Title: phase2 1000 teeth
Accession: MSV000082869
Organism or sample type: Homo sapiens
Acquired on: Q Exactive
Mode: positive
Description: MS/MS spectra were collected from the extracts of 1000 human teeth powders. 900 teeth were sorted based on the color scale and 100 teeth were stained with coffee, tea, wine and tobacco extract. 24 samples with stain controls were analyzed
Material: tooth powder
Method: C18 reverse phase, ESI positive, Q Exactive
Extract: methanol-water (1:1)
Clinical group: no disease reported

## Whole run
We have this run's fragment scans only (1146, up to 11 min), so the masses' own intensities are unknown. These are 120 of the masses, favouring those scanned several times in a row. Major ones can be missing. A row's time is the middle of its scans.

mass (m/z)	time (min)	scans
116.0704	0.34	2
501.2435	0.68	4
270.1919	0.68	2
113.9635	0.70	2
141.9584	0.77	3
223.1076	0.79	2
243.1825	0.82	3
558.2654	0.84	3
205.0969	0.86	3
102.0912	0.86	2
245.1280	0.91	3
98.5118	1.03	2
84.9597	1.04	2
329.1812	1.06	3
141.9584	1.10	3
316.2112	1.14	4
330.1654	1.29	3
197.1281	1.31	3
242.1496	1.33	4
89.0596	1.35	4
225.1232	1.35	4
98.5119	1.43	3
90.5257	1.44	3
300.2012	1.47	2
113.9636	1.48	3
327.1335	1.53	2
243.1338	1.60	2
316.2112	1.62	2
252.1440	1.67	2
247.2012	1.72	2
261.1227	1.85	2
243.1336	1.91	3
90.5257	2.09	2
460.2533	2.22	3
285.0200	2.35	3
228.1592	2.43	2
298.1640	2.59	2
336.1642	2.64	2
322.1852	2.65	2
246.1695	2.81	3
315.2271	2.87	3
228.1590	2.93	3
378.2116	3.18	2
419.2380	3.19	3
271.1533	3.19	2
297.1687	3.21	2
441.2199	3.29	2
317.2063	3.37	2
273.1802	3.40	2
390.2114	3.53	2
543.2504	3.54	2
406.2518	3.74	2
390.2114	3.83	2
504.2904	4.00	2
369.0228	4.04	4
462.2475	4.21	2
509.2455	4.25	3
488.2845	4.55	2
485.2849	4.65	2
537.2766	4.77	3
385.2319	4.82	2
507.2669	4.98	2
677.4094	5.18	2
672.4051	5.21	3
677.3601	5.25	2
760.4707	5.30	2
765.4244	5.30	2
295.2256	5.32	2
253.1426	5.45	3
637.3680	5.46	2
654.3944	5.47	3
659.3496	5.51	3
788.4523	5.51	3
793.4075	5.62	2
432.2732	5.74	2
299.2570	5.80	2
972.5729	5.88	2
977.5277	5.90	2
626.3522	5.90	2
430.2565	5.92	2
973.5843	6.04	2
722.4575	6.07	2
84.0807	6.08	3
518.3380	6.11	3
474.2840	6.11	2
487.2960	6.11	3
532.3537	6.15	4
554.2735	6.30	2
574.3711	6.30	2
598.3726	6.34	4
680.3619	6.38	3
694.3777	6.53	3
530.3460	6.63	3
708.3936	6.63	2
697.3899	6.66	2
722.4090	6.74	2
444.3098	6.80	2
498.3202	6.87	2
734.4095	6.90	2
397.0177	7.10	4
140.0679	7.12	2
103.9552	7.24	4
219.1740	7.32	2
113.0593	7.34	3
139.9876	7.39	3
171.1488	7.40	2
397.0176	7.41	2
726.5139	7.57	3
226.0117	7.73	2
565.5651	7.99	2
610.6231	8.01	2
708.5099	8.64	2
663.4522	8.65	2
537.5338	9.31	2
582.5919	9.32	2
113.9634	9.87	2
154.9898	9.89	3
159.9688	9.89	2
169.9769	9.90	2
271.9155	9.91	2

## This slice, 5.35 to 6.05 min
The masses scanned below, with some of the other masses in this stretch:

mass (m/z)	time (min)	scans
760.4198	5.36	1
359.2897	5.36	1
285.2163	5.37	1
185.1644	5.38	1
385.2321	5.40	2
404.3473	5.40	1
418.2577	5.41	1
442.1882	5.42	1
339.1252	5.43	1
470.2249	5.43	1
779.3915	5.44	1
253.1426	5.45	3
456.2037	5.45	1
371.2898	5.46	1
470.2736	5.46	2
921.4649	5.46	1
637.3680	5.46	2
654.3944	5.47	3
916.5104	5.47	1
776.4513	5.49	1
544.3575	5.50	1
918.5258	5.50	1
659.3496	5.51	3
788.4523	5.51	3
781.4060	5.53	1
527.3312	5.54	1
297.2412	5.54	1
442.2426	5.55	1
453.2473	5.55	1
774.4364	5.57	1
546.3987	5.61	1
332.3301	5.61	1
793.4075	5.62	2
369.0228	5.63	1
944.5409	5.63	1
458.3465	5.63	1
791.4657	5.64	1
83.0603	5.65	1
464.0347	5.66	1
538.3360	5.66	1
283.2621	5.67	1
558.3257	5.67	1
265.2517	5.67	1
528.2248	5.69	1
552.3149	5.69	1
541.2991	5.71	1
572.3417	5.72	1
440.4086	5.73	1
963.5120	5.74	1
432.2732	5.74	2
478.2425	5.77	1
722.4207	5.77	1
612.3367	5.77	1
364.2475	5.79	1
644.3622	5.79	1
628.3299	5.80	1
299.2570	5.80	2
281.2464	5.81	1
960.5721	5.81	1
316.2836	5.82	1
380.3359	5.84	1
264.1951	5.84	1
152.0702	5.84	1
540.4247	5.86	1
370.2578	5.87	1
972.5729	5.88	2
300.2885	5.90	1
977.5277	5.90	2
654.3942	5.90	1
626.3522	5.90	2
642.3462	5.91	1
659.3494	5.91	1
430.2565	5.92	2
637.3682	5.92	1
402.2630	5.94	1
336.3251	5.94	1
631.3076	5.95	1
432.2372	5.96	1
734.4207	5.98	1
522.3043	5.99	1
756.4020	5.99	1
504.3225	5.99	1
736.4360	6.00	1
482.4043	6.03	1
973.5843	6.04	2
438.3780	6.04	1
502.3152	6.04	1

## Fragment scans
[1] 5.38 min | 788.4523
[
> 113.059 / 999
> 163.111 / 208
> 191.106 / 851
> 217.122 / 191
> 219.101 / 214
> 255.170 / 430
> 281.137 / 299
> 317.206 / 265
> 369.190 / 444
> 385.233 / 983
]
Low-mass fragments fit 163.111 C11H15O+, 113.059 C6H9O2+. Formula: undetermined. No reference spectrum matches.

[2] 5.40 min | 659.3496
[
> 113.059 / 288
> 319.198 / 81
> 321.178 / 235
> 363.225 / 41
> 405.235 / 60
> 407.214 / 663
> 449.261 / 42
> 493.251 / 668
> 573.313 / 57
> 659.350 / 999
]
C33H52N2NaO10+; most likely C33H52N2O10 as [M+Na]+. No structure assigned.

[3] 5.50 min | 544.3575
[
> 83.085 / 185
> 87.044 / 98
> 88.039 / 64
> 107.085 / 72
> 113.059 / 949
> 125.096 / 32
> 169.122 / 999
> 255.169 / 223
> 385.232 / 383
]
Tentative composition C27H50N3O8+.

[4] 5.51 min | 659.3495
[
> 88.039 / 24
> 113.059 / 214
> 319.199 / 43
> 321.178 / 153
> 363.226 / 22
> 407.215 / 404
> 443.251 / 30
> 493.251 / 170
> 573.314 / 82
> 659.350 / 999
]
C33H52N2NaO10+; most likely C33H52N2O10 as [M+Na]+. No structure assigned.

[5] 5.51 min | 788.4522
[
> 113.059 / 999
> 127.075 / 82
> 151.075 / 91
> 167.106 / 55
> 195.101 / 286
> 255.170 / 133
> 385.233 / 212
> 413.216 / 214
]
Low-mass fragments fit 127.075 C7H11O2+, 113.059 C6H9O2+. Formula: undetermined. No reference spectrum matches.

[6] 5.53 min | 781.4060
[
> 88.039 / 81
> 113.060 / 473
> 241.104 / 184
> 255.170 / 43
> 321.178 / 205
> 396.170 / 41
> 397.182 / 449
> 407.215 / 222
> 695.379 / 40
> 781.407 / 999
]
Low-mass fragments fit 113.060 C6H9O2+, 88.039 C3H6NO2+. Formula: undetermined. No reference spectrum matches.

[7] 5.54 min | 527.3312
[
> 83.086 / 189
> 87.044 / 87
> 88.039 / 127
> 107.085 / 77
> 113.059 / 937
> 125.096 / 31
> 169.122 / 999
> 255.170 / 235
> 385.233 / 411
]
Tentative composition C27H47N2O8+.

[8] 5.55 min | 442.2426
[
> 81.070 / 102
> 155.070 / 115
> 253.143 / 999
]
C22H36NO8+; most likely C22H32O8 as [M+NH4]+. No structure assigned. Class: Carboxylic acids and derivatives.

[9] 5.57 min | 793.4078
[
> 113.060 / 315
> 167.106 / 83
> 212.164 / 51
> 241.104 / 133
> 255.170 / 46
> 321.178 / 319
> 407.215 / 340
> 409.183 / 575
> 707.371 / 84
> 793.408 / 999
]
Low-mass fragments fit 113.060 C6H9O2+. Formula: undetermined. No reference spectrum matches.

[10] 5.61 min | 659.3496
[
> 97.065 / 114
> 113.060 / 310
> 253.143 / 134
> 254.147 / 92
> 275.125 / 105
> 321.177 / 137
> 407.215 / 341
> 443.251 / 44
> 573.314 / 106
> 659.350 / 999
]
C33H52N2NaO10+; most likely C33H52N2O10 as [M+Na]+. No structure assigned. This scan alone may not settle the call.

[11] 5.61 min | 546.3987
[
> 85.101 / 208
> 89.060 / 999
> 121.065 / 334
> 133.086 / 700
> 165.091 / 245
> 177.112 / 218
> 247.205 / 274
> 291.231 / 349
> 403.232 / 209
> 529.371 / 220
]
Losses from the precursor: NH3 to 529.371. [M+NH4]+ of C29H52O8; a weak lead is CCCCCCCCCc1ccc(OCCOCCOCCOCCOCCOCCOCCO)cc1 or something close to it. Class: Benzene and substituted derivatives.
Possible structures for C29H52O8 [M+NH4]+ (probability):
CCCCCCCCCc1ccc(OCCOCCOCCOCCOCCOCCOCCO)cc1 0.22
CCCCCCC(C)(C)c1ccc(OCCOCCOCCOCCOCCOCCOCCO)cc1 0.18
none of these 0.60

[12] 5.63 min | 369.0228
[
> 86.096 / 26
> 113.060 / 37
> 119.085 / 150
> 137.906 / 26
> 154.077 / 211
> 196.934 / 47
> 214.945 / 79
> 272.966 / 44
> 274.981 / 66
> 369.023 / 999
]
Likely inorganic or metal-containing ion.

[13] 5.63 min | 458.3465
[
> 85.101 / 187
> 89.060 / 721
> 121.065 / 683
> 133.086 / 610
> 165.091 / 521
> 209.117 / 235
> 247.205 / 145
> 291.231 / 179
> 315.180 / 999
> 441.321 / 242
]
Losses from the precursor: NH3 to 441.321. C25H48NO6+; most likely C25H44O6 as [M+NH4]+. No structure assigned. Class: Benzene and substituted derivatives.
Possible structures for C25H44O6 [M+NH4]+ (probability):
CCCCCCC(C)(C)c1ccc(OCCOCCOCCOCCOCCO)cc1 0.28
CCCCCCCCCc1ccc(OCCOCCOCCOCCOCCO)cc1 0.14
none of these 0.58

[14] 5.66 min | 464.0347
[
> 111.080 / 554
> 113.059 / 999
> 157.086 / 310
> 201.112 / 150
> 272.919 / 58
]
Low-mass fragments fit 157.086 C8H13O3+, 113.059 C6H9O2+, 111.080 C7H11O+. Formula candidates: C12H20NO14P2+ 0.18. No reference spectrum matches.

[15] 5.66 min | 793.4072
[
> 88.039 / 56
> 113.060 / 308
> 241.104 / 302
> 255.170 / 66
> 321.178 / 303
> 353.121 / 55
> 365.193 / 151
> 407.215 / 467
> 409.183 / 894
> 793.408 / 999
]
Low-mass fragments fit 113.060 C6H9O2+, 88.039 C3H6NO2+. Formula: undetermined. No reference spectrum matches.

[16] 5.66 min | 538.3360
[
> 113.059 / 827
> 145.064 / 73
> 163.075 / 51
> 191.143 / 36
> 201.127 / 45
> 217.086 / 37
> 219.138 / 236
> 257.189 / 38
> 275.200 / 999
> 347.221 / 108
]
Tentative composition C29H48NO8+.

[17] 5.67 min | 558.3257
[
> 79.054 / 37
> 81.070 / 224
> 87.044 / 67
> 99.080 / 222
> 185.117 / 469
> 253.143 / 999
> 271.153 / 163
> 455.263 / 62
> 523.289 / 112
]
C28H48NO10+; most likely C28H44O10 as [M+NH4]+. No structure assigned. Class: Carboxylic acids and derivatives.

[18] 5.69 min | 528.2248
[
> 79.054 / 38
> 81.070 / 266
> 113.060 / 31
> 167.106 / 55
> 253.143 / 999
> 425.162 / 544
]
Low-mass fragments fit 81.070 C6H9+. Formula candidates: C25H38NO9S+ 0.67. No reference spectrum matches.

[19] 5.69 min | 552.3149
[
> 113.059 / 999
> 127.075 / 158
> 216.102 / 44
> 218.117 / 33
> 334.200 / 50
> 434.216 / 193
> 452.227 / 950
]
Ion formula C29H46NO9+; adduct and structure open.

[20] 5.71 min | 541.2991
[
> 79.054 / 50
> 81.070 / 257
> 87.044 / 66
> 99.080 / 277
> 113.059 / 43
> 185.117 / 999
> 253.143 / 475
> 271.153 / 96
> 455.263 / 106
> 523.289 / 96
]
Comes out with scan 17, and together they fit one molecule, C28H44O10, as [M+NH4]+ there and [M+H]+ here. That would make the ion C28H45O10+.

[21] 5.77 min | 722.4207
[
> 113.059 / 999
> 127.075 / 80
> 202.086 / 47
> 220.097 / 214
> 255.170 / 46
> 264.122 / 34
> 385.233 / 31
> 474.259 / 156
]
Low-mass fragments fit 127.075 C7H11O2+, 113.059 C6H9O2+. Formula candidates: C35H65NO12P+ 0.43. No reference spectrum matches.

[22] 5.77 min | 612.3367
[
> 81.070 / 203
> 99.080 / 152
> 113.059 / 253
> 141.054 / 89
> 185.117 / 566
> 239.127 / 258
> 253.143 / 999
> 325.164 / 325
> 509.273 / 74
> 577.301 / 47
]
Low-mass fragments fit 113.059 C6H9O2+, 99.080 C6H11O+, 81.070 C6H9+. Formula candidates: C31H50NO11+ 0.73. If right, neutral C31H46O11, [M+NH4]+. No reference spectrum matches.

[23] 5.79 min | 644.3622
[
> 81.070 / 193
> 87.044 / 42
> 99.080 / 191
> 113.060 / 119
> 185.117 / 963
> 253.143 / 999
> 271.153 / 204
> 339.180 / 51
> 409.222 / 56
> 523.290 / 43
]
Low-mass fragments fit 113.060 C6H9O2+, 99.080 C6H11O+, 81.070 C6H9+. Formula candidates: C32H54NO12+ 0.64. If right, neutral C32H50O12, [M+NH4]+. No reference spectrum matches.

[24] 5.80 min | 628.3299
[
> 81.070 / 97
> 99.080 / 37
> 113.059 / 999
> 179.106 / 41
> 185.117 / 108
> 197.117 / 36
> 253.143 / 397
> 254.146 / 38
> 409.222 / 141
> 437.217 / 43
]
Low-mass fragments fit 113.059 C6H9O2+, 81.070 C6H9+. Formula: undetermined. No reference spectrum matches.

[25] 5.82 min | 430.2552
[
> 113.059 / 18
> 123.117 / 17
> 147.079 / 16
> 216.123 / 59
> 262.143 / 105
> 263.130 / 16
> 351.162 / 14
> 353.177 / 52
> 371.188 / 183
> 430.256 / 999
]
Tentative composition C25H36NO5+. This scan alone may not settle the call.

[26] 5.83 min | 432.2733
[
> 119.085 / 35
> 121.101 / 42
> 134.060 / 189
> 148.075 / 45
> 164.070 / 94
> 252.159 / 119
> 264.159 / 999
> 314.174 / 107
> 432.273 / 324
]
Ion formula C25H38NO5+; adduct and structure open.

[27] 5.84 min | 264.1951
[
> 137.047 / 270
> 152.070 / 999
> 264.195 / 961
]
C16H26NO2+; most likely C16H25NO2 as [M+H]+. No structure assigned. Class: Benzene and substituted derivatives.

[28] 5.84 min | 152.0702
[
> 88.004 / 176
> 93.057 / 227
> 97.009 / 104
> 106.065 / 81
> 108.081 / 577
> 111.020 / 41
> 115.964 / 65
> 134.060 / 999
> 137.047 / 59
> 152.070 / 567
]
Ion formula C8H10NO2+; adduct and structure open. Class: Benzene and substituted derivatives.

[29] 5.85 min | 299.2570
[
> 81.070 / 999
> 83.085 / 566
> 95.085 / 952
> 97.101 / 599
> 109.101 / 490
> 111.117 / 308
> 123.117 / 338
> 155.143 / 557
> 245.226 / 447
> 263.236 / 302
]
Ion formula C18H35O3+; adduct and structure open.

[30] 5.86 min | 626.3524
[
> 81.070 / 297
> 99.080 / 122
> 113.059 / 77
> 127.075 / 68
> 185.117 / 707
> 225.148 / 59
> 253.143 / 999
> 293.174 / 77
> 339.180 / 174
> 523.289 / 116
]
Low-mass fragments fit 127.075 C7H11O2+, 113.059 C6H9O2+, 99.080 C6H11O+, 81.070 C6H9+. Formula candidates: C32H52NO11+ 0.65. If right, neutral C32H48O11, [M+NH4]+. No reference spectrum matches.

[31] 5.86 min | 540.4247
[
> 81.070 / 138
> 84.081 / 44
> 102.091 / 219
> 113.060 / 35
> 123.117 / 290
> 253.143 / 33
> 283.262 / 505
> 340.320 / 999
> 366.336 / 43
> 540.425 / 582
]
Ion formula C31H58NO6+; adduct and structure open. Class: Fatty Acyls.

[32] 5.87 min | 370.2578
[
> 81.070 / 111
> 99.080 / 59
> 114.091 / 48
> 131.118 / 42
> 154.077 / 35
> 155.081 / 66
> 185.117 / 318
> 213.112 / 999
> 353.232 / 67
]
Tentative composition C20H36NO5+.

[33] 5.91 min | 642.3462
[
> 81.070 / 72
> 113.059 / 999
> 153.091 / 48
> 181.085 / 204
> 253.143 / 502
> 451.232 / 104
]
C32H52NO12+; most likely C32H48O12 as [M+NH4]+. No structure assigned. Class: Carboxylic acids and derivatives.

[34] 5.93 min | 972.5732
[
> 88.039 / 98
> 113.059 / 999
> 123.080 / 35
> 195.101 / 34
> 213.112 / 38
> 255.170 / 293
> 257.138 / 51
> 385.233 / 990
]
Low-mass fragments fit 113.059 C6H9O2+, 88.039 C3H6NO2+. Formula: undetermined. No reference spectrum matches.

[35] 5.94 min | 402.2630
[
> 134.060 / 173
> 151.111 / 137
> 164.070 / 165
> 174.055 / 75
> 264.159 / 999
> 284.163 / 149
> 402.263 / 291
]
C24H36NO4+; most likely C24H35NO4 as [M+H]+. No structure assigned.

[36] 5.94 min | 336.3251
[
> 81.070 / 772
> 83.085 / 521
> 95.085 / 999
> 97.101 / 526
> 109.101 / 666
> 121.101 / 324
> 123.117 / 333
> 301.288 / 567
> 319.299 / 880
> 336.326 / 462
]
C22H42NO+; most likely C22H41NO as [M+H]+. No structure assigned.

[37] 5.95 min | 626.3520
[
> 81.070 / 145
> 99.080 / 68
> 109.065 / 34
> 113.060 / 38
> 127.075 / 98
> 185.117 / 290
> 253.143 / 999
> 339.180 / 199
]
Low-mass fragments fit 127.075 C7H11O2+, 99.080 C6H11O+, 81.070 C6H9+. Formula candidates: C32H52NO11+ 0.76. If right, neutral C32H48O11, [M+NH4]+. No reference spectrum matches.

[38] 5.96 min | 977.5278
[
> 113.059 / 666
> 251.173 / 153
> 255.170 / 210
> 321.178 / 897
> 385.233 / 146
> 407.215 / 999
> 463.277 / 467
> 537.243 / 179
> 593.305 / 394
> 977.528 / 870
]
Low-mass fragments fit 113.059 C6H9O2+. Formula: undetermined. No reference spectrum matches.

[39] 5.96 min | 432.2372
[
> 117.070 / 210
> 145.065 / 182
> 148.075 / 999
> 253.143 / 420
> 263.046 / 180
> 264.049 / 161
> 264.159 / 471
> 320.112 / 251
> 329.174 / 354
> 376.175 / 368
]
Losses from the precursor: C4H8 to 376.175. Tentative composition C24H34NO6+.

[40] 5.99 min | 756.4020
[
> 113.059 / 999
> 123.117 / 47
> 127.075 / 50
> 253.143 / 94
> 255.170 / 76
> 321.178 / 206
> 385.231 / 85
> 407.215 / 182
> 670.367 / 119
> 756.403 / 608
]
Low-mass fragments fit 127.075 C7H11O2+, 113.059 C6H9O2+. Formula: undetermined. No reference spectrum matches.

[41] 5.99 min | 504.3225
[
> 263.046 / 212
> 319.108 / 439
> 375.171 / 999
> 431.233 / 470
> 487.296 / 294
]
Losses from the precursor: NH3 to 487.296. Tentative composition C29H44NO6+. The selected precursor is its M+2 isotope peak.

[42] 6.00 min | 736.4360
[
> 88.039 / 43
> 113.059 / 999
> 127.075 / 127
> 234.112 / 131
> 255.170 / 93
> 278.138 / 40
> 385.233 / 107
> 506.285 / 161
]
Low-mass fragments fit 127.075 C7H11O2+, 113.059 C6H9O2+. Formula: undetermined. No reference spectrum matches.

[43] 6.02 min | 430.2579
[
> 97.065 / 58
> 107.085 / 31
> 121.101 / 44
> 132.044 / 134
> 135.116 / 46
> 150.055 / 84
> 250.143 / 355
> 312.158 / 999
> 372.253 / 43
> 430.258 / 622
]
Ion formula C25H36NO5+; adduct and structure open.

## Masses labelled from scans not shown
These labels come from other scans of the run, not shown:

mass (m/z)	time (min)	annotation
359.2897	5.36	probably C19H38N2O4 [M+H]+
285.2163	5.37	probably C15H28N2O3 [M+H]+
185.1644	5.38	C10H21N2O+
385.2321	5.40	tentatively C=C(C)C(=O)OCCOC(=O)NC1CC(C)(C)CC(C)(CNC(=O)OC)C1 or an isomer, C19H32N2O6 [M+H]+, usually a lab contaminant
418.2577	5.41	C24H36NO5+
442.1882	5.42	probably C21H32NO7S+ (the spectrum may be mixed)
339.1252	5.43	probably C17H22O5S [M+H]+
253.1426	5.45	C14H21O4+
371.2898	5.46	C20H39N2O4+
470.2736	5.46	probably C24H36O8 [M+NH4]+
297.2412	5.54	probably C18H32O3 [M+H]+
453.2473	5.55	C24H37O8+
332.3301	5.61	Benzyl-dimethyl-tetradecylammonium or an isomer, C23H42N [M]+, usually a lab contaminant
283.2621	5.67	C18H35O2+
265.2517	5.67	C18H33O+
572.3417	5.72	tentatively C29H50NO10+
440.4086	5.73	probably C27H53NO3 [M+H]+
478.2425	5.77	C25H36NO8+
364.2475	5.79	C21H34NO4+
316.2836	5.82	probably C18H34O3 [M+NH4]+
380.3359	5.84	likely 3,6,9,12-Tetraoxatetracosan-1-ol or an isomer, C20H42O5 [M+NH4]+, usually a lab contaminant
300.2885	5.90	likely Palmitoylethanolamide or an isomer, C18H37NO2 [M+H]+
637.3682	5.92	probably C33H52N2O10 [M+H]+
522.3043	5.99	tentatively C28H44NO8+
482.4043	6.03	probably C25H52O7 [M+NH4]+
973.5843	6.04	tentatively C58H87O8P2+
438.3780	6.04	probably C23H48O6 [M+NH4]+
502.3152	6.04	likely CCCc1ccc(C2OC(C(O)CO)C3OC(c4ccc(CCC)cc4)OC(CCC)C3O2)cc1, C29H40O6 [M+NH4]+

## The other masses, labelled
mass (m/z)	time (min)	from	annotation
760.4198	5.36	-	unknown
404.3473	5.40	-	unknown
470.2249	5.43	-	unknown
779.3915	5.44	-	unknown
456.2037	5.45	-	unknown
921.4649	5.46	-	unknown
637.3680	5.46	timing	probably [M+H]+ of the molecule that gives 659.3496 (C33H52N2O10)
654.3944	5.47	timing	probably [M+NH4]+ of the molecule that gives 659.3496 (C33H52N2O10)
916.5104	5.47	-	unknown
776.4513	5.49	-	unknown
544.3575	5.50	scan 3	tentatively C27H50N3O8+
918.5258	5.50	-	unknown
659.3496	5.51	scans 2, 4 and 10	probably C33H52N2O10 [M+Na]+
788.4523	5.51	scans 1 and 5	unknown
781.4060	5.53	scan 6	unknown
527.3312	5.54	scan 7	tentatively C27H47N2O8+
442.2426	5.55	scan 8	probably C22H32O8 [M+NH4]+
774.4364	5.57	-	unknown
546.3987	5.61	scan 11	tentatively CCCCCCCCCc1ccc(OCCOCCOCCOCCOCCOCCOCCO)cc1 or an isomer, C29H52O8 [M+NH4]+, usually a lab contaminant
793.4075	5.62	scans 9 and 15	unknown
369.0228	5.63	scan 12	probably an inorganic or metal-containing ion
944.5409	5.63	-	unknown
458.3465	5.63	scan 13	probably C25H44O6 [M+NH4]+
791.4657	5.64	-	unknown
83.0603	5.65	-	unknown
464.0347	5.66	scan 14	unknown
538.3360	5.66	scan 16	tentatively C29H48NO8+
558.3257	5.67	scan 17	probably C28H44O10 [M+NH4]+
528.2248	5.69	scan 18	unknown
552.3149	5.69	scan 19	C29H46NO9+
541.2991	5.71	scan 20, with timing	probably [M+H]+ of the molecule that gives 558.3257 (C28H44O10)
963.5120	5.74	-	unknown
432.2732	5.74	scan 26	C25H38NO5+
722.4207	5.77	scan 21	unknown
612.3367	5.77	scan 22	unknown
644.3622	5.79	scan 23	unknown
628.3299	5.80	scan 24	unknown
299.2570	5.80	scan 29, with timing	probably [M+H]+ of the molecule that gives 316.2836 (C18H34O3)
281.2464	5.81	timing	probably [M+H-H2O]+ of the molecule that gives 316.2836 (C18H34O3)
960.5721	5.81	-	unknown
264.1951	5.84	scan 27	probably C16H25NO2 [M+H]+
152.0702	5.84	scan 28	C8H10NO2+
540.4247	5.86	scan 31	C31H58NO6+
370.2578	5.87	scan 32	tentatively C20H36NO5+
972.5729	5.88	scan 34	unknown
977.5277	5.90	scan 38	unknown
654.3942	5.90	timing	probably [M+NH4]+ of the molecule that gives 637.3682 (C33H52N2O10)
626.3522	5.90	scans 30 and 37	unknown
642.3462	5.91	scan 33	probably C32H48O12 [M+NH4]+
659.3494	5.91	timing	probably [M+Na]+ of the molecule that gives 637.3682 (C33H52N2O10)
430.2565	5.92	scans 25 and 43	tentatively C25H36NO5+
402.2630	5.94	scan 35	probably C24H35NO4 [M+H]+
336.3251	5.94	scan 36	probably C22H41NO [M+H]+
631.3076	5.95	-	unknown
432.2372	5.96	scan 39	tentatively C24H34NO6+
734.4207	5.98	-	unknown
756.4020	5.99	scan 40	unknown
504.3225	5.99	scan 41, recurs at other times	perhaps an isotope peak of C29H44NO6+ (perhaps background, or a peak's tail)
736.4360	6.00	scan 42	unknown

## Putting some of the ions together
- At 5.51 min, 3 masses probably come from one molecule, C33H52N2O10: 659.3496 [M+Na]+, 637.3680 [M+H]+ and 654.3944 [M+NH4]+.
- At 5.67 min, 2 masses probably come from one molecule, C28H44O10: 558.3257 [M+NH4]+ and 541.2991 [M+H]+.
- At 5.82 min, 3 masses probably come from one molecule, C18H34O3: 316.2836 [M+NH4]+, 299.2570 [M+H]+ and 281.2464 [M+H-H2O]+.
- At 5.92 min, 3 masses probably come from one molecule, C33H52N2O10: 637.3682 [M+H]+, 659.3494 [M+Na]+ and 654.3942 [M+NH4]+.